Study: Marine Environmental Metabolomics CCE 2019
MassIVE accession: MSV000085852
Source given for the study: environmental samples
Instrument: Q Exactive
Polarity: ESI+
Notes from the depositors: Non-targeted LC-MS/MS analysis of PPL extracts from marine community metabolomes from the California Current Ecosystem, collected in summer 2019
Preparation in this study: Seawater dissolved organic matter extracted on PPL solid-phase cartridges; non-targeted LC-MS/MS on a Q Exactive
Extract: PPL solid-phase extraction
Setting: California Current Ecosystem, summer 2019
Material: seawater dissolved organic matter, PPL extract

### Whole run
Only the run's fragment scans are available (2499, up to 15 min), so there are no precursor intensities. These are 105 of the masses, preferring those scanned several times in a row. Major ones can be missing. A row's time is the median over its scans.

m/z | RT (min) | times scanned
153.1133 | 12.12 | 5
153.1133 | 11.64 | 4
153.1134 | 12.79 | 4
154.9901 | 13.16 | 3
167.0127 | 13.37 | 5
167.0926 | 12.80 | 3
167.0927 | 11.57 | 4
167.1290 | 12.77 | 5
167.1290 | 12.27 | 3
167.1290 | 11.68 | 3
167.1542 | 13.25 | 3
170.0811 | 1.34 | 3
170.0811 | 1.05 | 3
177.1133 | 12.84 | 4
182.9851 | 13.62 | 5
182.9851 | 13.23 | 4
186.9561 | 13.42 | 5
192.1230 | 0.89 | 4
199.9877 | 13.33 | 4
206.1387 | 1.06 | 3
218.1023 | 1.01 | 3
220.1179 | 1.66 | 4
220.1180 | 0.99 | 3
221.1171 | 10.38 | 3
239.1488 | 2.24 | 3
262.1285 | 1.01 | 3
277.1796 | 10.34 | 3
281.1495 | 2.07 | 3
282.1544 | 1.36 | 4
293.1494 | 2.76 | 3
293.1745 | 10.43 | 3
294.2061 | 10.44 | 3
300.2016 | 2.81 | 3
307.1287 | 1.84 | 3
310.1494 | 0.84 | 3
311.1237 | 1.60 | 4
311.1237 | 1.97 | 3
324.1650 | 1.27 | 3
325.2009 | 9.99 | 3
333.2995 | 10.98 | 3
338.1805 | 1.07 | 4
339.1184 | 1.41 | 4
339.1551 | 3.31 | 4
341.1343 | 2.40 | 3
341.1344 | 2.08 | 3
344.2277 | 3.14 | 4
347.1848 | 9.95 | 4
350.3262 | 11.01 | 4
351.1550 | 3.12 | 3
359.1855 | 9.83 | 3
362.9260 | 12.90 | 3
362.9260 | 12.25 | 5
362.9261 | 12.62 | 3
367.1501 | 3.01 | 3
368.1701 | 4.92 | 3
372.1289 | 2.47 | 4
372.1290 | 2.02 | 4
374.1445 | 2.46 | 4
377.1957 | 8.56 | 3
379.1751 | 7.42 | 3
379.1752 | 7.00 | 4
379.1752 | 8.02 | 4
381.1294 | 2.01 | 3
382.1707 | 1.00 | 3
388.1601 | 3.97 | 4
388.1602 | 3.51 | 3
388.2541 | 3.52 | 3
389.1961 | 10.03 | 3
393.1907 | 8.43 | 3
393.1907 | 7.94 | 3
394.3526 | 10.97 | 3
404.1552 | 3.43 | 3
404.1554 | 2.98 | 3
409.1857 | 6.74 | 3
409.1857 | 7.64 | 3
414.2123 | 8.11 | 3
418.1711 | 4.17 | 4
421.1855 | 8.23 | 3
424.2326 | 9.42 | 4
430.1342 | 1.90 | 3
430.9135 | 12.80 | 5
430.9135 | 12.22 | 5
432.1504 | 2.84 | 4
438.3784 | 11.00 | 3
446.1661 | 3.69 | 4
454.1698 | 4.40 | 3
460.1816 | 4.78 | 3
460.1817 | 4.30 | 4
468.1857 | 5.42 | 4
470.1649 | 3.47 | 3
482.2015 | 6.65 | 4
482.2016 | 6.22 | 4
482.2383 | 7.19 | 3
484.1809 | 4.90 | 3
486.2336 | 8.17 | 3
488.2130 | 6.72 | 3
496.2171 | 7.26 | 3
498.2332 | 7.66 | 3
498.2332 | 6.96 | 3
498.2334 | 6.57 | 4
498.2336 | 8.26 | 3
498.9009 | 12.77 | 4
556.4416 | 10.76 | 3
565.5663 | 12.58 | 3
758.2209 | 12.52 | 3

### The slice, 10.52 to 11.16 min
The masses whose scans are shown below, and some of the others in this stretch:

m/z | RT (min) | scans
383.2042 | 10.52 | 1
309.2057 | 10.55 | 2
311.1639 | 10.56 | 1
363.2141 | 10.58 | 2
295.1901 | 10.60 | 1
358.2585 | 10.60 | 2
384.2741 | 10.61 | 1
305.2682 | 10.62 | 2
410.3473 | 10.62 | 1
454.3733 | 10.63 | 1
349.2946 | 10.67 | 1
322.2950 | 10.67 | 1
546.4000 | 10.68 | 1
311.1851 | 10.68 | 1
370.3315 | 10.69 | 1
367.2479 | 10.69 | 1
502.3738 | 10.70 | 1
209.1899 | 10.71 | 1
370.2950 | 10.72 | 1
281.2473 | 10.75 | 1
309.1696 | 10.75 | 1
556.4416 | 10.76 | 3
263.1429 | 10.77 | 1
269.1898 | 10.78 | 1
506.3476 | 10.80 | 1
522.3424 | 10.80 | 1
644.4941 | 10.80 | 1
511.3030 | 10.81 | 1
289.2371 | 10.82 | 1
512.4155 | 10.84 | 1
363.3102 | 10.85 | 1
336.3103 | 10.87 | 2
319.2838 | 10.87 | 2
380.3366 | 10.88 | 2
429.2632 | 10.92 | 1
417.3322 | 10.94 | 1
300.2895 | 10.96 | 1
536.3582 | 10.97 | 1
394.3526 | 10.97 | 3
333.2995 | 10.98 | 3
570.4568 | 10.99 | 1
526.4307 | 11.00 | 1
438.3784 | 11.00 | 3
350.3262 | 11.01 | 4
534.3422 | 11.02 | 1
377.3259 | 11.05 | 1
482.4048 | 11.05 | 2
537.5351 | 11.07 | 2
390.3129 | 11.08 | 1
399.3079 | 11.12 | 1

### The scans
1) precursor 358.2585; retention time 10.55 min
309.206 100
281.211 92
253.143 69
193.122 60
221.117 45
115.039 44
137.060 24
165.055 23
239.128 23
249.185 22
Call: Likely formula C19H32O5 ([M+NH4]+, ion C19H36NO5+).

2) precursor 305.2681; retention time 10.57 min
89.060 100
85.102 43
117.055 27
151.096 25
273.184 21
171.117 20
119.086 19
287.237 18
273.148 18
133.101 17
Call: Likely formula C17H36O4 ([M+H]+, ion C17H37O4+). Class: Organooxygen compounds. A better scan would help confirm this.
Possible structures for C17H36O4 [M+H]+ (probability): 2-[2-(2-undecoxyethoxy)ethoxy]ethanol, CCCCCCCCCCCOCCOCCOCCO 0.24; something else 0.76
Annotated peaks: 85.102: C6H13+; 117.055: C5H9O3+; 119.086: C9H11+; 133.101: C10H13+; 151.096: C6H15O4+ (loss of C11H22)

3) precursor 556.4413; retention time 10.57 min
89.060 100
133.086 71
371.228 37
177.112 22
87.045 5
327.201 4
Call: [M+NH4]+ of C28H58O9; probably Octaethylene glycol monododecyl ether, CCCCCCCCCCCCOCCOCCOCCOCCOCCOCCOCCOCCO or a near isomer.
Annotated peaks: 87.045: C4H7O2+; 89.060: C4H9O2+; 133.086: C6H13O3+; 177.112: C8H17O4+; 371.228: C16H35O9+ (loss of C12H27N)

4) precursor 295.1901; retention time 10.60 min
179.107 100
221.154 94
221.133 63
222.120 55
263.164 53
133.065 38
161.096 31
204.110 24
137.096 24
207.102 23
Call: Likely formula C17H26O4 ([M+H]+, ion C17H27O4+).
Annotated peaks: 133.065: C9H9O+ (loss of C8H18O3); 137.096: C9H13O+ (loss of C8H14O3); 161.096: C11H13O+ (loss of C6H14O3); 179.107: C11H15O2+ (loss of C6H12O2); 207.102: C12H15O3+ (loss of C5H12O); 221.154: C14H21O2+ (loss of C3H6O2); 263.164: C16H23O3+ (loss of CH4O)

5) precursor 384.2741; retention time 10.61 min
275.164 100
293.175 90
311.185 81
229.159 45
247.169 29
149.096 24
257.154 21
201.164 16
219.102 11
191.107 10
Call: Likely formula C21H34O5 ([M+NH4]+, ion C21H38NO5+). Some main peaks are unassigned, so the spectrum may be mixed.

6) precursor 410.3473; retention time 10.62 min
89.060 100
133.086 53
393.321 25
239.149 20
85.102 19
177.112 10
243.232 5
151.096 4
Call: [M+NH4]+ of C21H44O6; a weak lead is 2-[2-[2-[2-(2-undecoxyethoxy)ethoxy]ethoxy]ethoxy]ethanol, CCCCCCCCCCCOCCOCCOCCOCCOCCO or something close to it. Class: Organooxygen compounds.
Annotated peaks: 85.102: C6H13+; 151.096: C6H15O4+

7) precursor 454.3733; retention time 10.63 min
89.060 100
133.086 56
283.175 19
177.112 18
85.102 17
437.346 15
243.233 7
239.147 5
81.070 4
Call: [M+NH4]+ of C23H48O7; a weak lead is CCCCCCCCCCCOCCOCCOCCOCCOCCOCCO or something close to it. Class: Organooxygen compounds.
Annotated peaks: 81.070: C6H9+; 85.102: C6H13+; 89.060: C4H9O2+; 133.086: C6H13O3+; 177.112: C8H17O4+; 243.233: C15H31O2+

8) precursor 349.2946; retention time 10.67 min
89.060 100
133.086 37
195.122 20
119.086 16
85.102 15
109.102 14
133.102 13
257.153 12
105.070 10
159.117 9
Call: Likely formula C19H40O5 ([M+H]+, ion C19H41O5+). Class: Organooxygen compounds. A better scan would help confirm this.
Possible structures for C19H40O5 [M+H]+ (probability): 2-[2-[2-(2-undecoxyethoxy)ethoxy]ethoxy]ethanol, CCCCCCCCCCCOCCOCCOCCOCCO 0.24; something else 0.76
Annotated peaks: 85.102: C6H13+; 105.070: C8H9+; 109.102: C8H13+; 119.086: C9H11+; 133.102: C10H13+; 159.117: C12H15+

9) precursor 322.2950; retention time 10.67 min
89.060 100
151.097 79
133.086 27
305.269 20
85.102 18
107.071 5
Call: Comes out with scan 2, and together they fit one molecule, C17H36O4, as [M+H]+ there and [M+NH4]+ here. [M+NH4]+ of C17H36O4; a weak lead is 2-[2-(2-undecoxyethoxy)ethoxy]ethanol, CCCCCCCCCCCOCCOCCOCCO or something close to it. Class: Organooxygen compounds.
Annotated peaks: 85.102: C6H13+; 107.071: C4H11O3+; 151.097: C6H15O4+ (loss of C11H25N); 305.269: C17H37O4+ (loss of NH3)

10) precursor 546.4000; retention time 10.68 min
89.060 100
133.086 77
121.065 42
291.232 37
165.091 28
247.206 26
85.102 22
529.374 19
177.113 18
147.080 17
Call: [M+NH4]+ of C29H52O8; a weak lead is CCCCCCCCCc1ccc(OCCOCCOCCOCCOCCOCCOCCO)cc1 or something close to it. Class: Benzene and substituted derivatives.
Possible structures for C29H52O8 [M+NH4]+ (probability): CCCCCCCCCc1ccc(OCCOCCOCCOCCOCCOCCOCCO)cc1 0.22; CCCCCCC(C)(C)c1ccc(OCCOCCOCCOCCOCCOCCOCCO)cc1 0.18; something else 0.60
Annotated peaks: 85.102: C6H13+; 121.065: C8H9O+; 147.080: C10H11O+; 165.091: C10H13O2+; 247.206: C17H27O+; 529.374: C29H53O8+ (loss of NH3)

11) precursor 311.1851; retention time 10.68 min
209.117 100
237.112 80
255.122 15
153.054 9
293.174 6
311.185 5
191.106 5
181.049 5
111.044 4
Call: Composition C17H27O5+; not identified further. A better scan would help confirm this.

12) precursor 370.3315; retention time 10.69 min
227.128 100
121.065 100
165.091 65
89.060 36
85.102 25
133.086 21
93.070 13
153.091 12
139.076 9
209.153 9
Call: Tentative composition C22H44NO3+.
Annotated peaks: 85.102: C6H13+; 93.070: C7H9+; 121.065: C8H9O+; 139.076: C8H11O2+; 153.091: C9H13O2+; 165.091: C10H13O2+

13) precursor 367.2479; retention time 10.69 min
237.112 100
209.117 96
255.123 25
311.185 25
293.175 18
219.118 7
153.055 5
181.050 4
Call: Likely formula C21H34O5 ([M+H]+, ion C21H35O5+).
Annotated peaks: 153.055: C8H9O3+; 181.050: C9H9O4+ (loss of C12H26O); 209.117: C12H17O3+ (loss of C9H18O2); 237.112: C13H17O4+ (loss of C8H18O); 293.175: C17H25O4+ (loss of C4H10O)

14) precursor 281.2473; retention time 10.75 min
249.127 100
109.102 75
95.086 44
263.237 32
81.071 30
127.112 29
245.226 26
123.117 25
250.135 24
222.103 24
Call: Composition C18H33O2+; not identified further. Class: Fatty Acyls.
Annotated peaks: 81.071: C6H9+; 95.086: C7H11+ (loss of C11H22O2); 109.102: C8H13+ (loss of C10H20O2); 123.117: C9H15+ (loss of C9H18O2); 127.112: C8H15O+ (loss of C10H18O); 245.226: C18H29+ (loss of 2 H2O); 263.237: C18H31O+ (loss of H2O)

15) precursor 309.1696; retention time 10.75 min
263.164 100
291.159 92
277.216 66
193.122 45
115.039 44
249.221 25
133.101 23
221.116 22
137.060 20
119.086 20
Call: Composition C17H25O5+; not identified further.
Annotated peaks: 115.039: C5H7O3+ (loss of C12H18O2); 119.086: C9H11+ (loss of C8H14O5); 133.101: C10H13+ (loss of C7H12O5); 137.060: C8H9O2+ (loss of C9H16O3); 193.122: C12H17O2+ (loss of C5H8O3); 291.159: C17H23O4+ (loss of H2O)

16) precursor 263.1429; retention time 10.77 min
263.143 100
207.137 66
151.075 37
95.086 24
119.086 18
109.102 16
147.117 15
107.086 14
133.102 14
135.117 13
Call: Composition C19H19O+; not identified further. A better scan would help confirm this.

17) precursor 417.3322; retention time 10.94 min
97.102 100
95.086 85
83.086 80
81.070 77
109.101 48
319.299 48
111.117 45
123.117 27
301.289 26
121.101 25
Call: By mass alone: 123.117 C9H15+, 121.101 C9H13+, 111.117 C8H15+, 109.101 C8H13+, 97.102 C7H13+, 95.086 C7H11+, 83.086 C6H11+, 81.070 C6H9+. Candidate ion formulas, none certain: C22H45N2O5+ 0.44.

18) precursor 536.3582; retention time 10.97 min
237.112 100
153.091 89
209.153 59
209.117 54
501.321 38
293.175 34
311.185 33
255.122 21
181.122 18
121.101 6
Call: Likely formula C30H46O7 ([M+NH4]+, ion C30H50NO7+).
Annotated peaks: 121.101: C9H13+; 153.091: C9H13O2+; 181.122: C11H17O2+; 209.117: C12H17O3+; 209.153: C13H21O2+; 237.112: C13H17O4+; 293.175: C17H25O4+

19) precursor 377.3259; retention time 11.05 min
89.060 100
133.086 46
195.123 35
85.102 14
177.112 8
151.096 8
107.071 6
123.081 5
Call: [M+H]+ of C21H44O5; a weak lead is 2-[2-[2-(2-tridecoxyethoxy)ethoxy]ethoxy]ethanol, CCCCCCCCCCCCCOCCOCCOCCOCCO or something close to it.
Annotated peaks: 85.102: C6H13+; 107.071: C4H11O3+; 123.081: C8H11O+; 151.096: C6H15O4+; 195.123: C8H19O5+ (loss of C13H26)

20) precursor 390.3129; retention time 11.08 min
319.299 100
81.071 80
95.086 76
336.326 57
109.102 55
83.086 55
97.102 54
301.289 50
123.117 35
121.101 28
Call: By mass alone: 123.117 C9H15+, 121.101 C9H13+, 109.102 C8H13+, 97.102 C7H13+, 95.086 C7H11+, 83.086 C6H11+, 81.071 C6H9+.

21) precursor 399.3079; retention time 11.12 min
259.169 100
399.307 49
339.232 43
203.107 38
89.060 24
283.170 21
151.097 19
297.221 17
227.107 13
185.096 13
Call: Appears at about the same time as scan 19, and the two masses fit one molecule, C21H44O5, as [M+H]+ there and [M+Na]+ here. The ion is then C21H44NaO5+.

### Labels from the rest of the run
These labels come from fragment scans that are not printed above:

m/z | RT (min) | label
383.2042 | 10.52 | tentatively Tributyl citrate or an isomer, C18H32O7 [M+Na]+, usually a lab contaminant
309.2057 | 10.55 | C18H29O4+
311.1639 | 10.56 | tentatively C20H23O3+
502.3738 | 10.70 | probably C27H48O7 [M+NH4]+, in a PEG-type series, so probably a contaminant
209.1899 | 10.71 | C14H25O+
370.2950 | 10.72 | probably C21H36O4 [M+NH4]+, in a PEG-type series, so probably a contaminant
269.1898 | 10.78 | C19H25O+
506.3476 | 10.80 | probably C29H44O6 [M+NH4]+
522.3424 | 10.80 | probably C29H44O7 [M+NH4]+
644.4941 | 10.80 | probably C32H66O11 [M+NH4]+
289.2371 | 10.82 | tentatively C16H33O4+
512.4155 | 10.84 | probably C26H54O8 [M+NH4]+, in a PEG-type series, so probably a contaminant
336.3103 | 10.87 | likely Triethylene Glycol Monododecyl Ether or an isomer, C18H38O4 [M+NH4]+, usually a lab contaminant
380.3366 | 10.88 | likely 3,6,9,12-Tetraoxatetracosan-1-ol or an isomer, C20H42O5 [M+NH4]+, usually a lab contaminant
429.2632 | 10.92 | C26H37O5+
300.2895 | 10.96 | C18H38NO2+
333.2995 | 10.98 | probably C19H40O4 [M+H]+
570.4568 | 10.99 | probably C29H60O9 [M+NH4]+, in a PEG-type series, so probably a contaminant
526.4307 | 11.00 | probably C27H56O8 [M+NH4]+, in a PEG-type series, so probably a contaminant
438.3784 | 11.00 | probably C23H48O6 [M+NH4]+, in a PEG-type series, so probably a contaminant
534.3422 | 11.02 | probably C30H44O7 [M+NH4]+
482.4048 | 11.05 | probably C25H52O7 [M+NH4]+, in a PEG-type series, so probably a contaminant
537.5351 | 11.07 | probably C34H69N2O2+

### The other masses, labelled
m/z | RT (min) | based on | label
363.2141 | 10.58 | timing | probably [M+Na]+ of the molecule that gives 358.2585 (C19H32O5)
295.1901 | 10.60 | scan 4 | probably C17H26O4 [M+H]+
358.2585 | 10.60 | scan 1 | probably C19H32O5 [M+NH4]+
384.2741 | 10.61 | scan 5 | probably C21H34O5 [M+NH4]+ (the spectrum may be mixed)
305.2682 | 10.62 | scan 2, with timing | probably [M+H]+ of the molecule that gives 322.2950 (tentatively 2-[2-(2-undecoxyethoxy)ethoxy]ethanol or an isomer), usually a lab contaminant
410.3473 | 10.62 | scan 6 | tentatively 2-[2-[2-[2-(2-undecoxyethoxy)ethoxy]ethoxy]ethoxy]ethanol or an isomer, C21H44O6 [M+NH4]+, usually a lab contaminant
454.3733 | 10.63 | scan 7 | tentatively CCCCCCCCCCCOCCOCCOCCOCCOCCOCCO or an isomer, C23H48O7 [M+NH4]+, usually a lab contaminant
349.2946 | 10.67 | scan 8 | probably C19H40O5 [M+H]+
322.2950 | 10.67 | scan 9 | tentatively 2-[2-(2-undecoxyethoxy)ethoxy]ethanol or an isomer, C17H36O4 [M+NH4]+, usually a lab contaminant
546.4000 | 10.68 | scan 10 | tentatively CCCCCCCCCc1ccc(OCCOCCOCCOCCOCCOCCOCCO)cc1 or an isomer, C29H52O8 [M+NH4]+, usually a lab contaminant
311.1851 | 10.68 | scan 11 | probably C17H27O5+
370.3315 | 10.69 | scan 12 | tentatively C22H44NO3+
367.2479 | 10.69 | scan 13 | probably C21H34O5 [M+H]+
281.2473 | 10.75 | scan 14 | C18H33O2+
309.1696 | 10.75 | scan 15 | C17H25O5+
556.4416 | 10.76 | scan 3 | likely Octaethylene glycol monododecyl ether or an isomer, C28H58O9 [M+NH4]+, usually a lab contaminant
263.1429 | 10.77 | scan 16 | probably C19H19O+
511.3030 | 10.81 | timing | probably [M+Na]+ of the molecule that gives 506.3476 (C29H44O6)
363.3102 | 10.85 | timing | probably [M+H]+ of the molecule that gives 380.3366 (likely 3,6,9,12-Tetraoxatetracosan-1-ol or an isomer), usually a lab contaminant
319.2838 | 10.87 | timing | probably [M+H]+ of the molecule that gives 336.3103 (likely Triethylene Glycol Monododecyl Ether or an isomer), usually a lab contaminant
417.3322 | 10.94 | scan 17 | unknown
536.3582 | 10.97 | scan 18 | probably C30H46O7 [M+NH4]+
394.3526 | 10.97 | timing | probably [M+NH4]+ of the molecule that gives 377.3259 (C21H44O5), usually a lab contaminant
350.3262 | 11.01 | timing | probably [M+NH4]+ of the molecule that gives 333.2995 (C19H40O4)
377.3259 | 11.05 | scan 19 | tentatively 2-[2-[2-(2-tridecoxyethoxy)ethoxy]ethoxy]ethanol or an isomer, C21H44O5 [M+H]+, usually a lab contaminant
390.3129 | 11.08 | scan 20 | unknown
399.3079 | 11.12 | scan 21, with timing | probably [M+Na]+ of the molecule that gives 377.3259 (C21H44O5), usually a lab contaminant

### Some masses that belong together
- At 10.60 min, 2 masses probably come from one molecule, C19H32O5: 358.2585 [M+NH4]+ and 363.2141 [M+Na]+.
- At 10.67 min, 2 masses probably come from one molecule, tentatively 2-[2-(2-undecoxyethoxy)ethoxy]ethanol or an isomer (C17H36O4), usually a lab contaminant: 322.2950 [M+NH4]+ and 305.2682 [M+H]+.
- At 10.80 min, 2 masses probably come from one molecule, C29H44O6: 506.3476 [M+NH4]+ and 511.3030 [M+Na]+.
- At 10.87 min, 2 masses probably come from one molecule, likely Triethylene Glycol Monododecyl Ether or an isomer (C18H38O4), usually a lab contaminant: 336.3103 [M+NH4]+ and 319.2838 [M+H]+.
- At 10.88 min, 2 masses probably come from one molecule, likely 3,6,9,12-Tetraoxatetracosan-1-ol or an isomer (C20H42O5), usually a lab contaminant: 380.3366 [M+NH4]+ and 363.3102 [M+H]+.
- At 10.98 min, 2 masses probably come from one molecule, C19H40O4: 333.2995 [M+H]+ and 350.3262 [M+NH4]+.
- At 11.05 min, 3 masses probably come from one molecule, tentatively 2-[2-[2-(2-tridecoxyethoxy)ethoxy]ethoxy]ethanol or an isomer (C21H44O5), usually a lab contaminant: 377.3259 [M+H]+, 399.3079 [M+Na]+ and 394.3526 [M+NH4]+.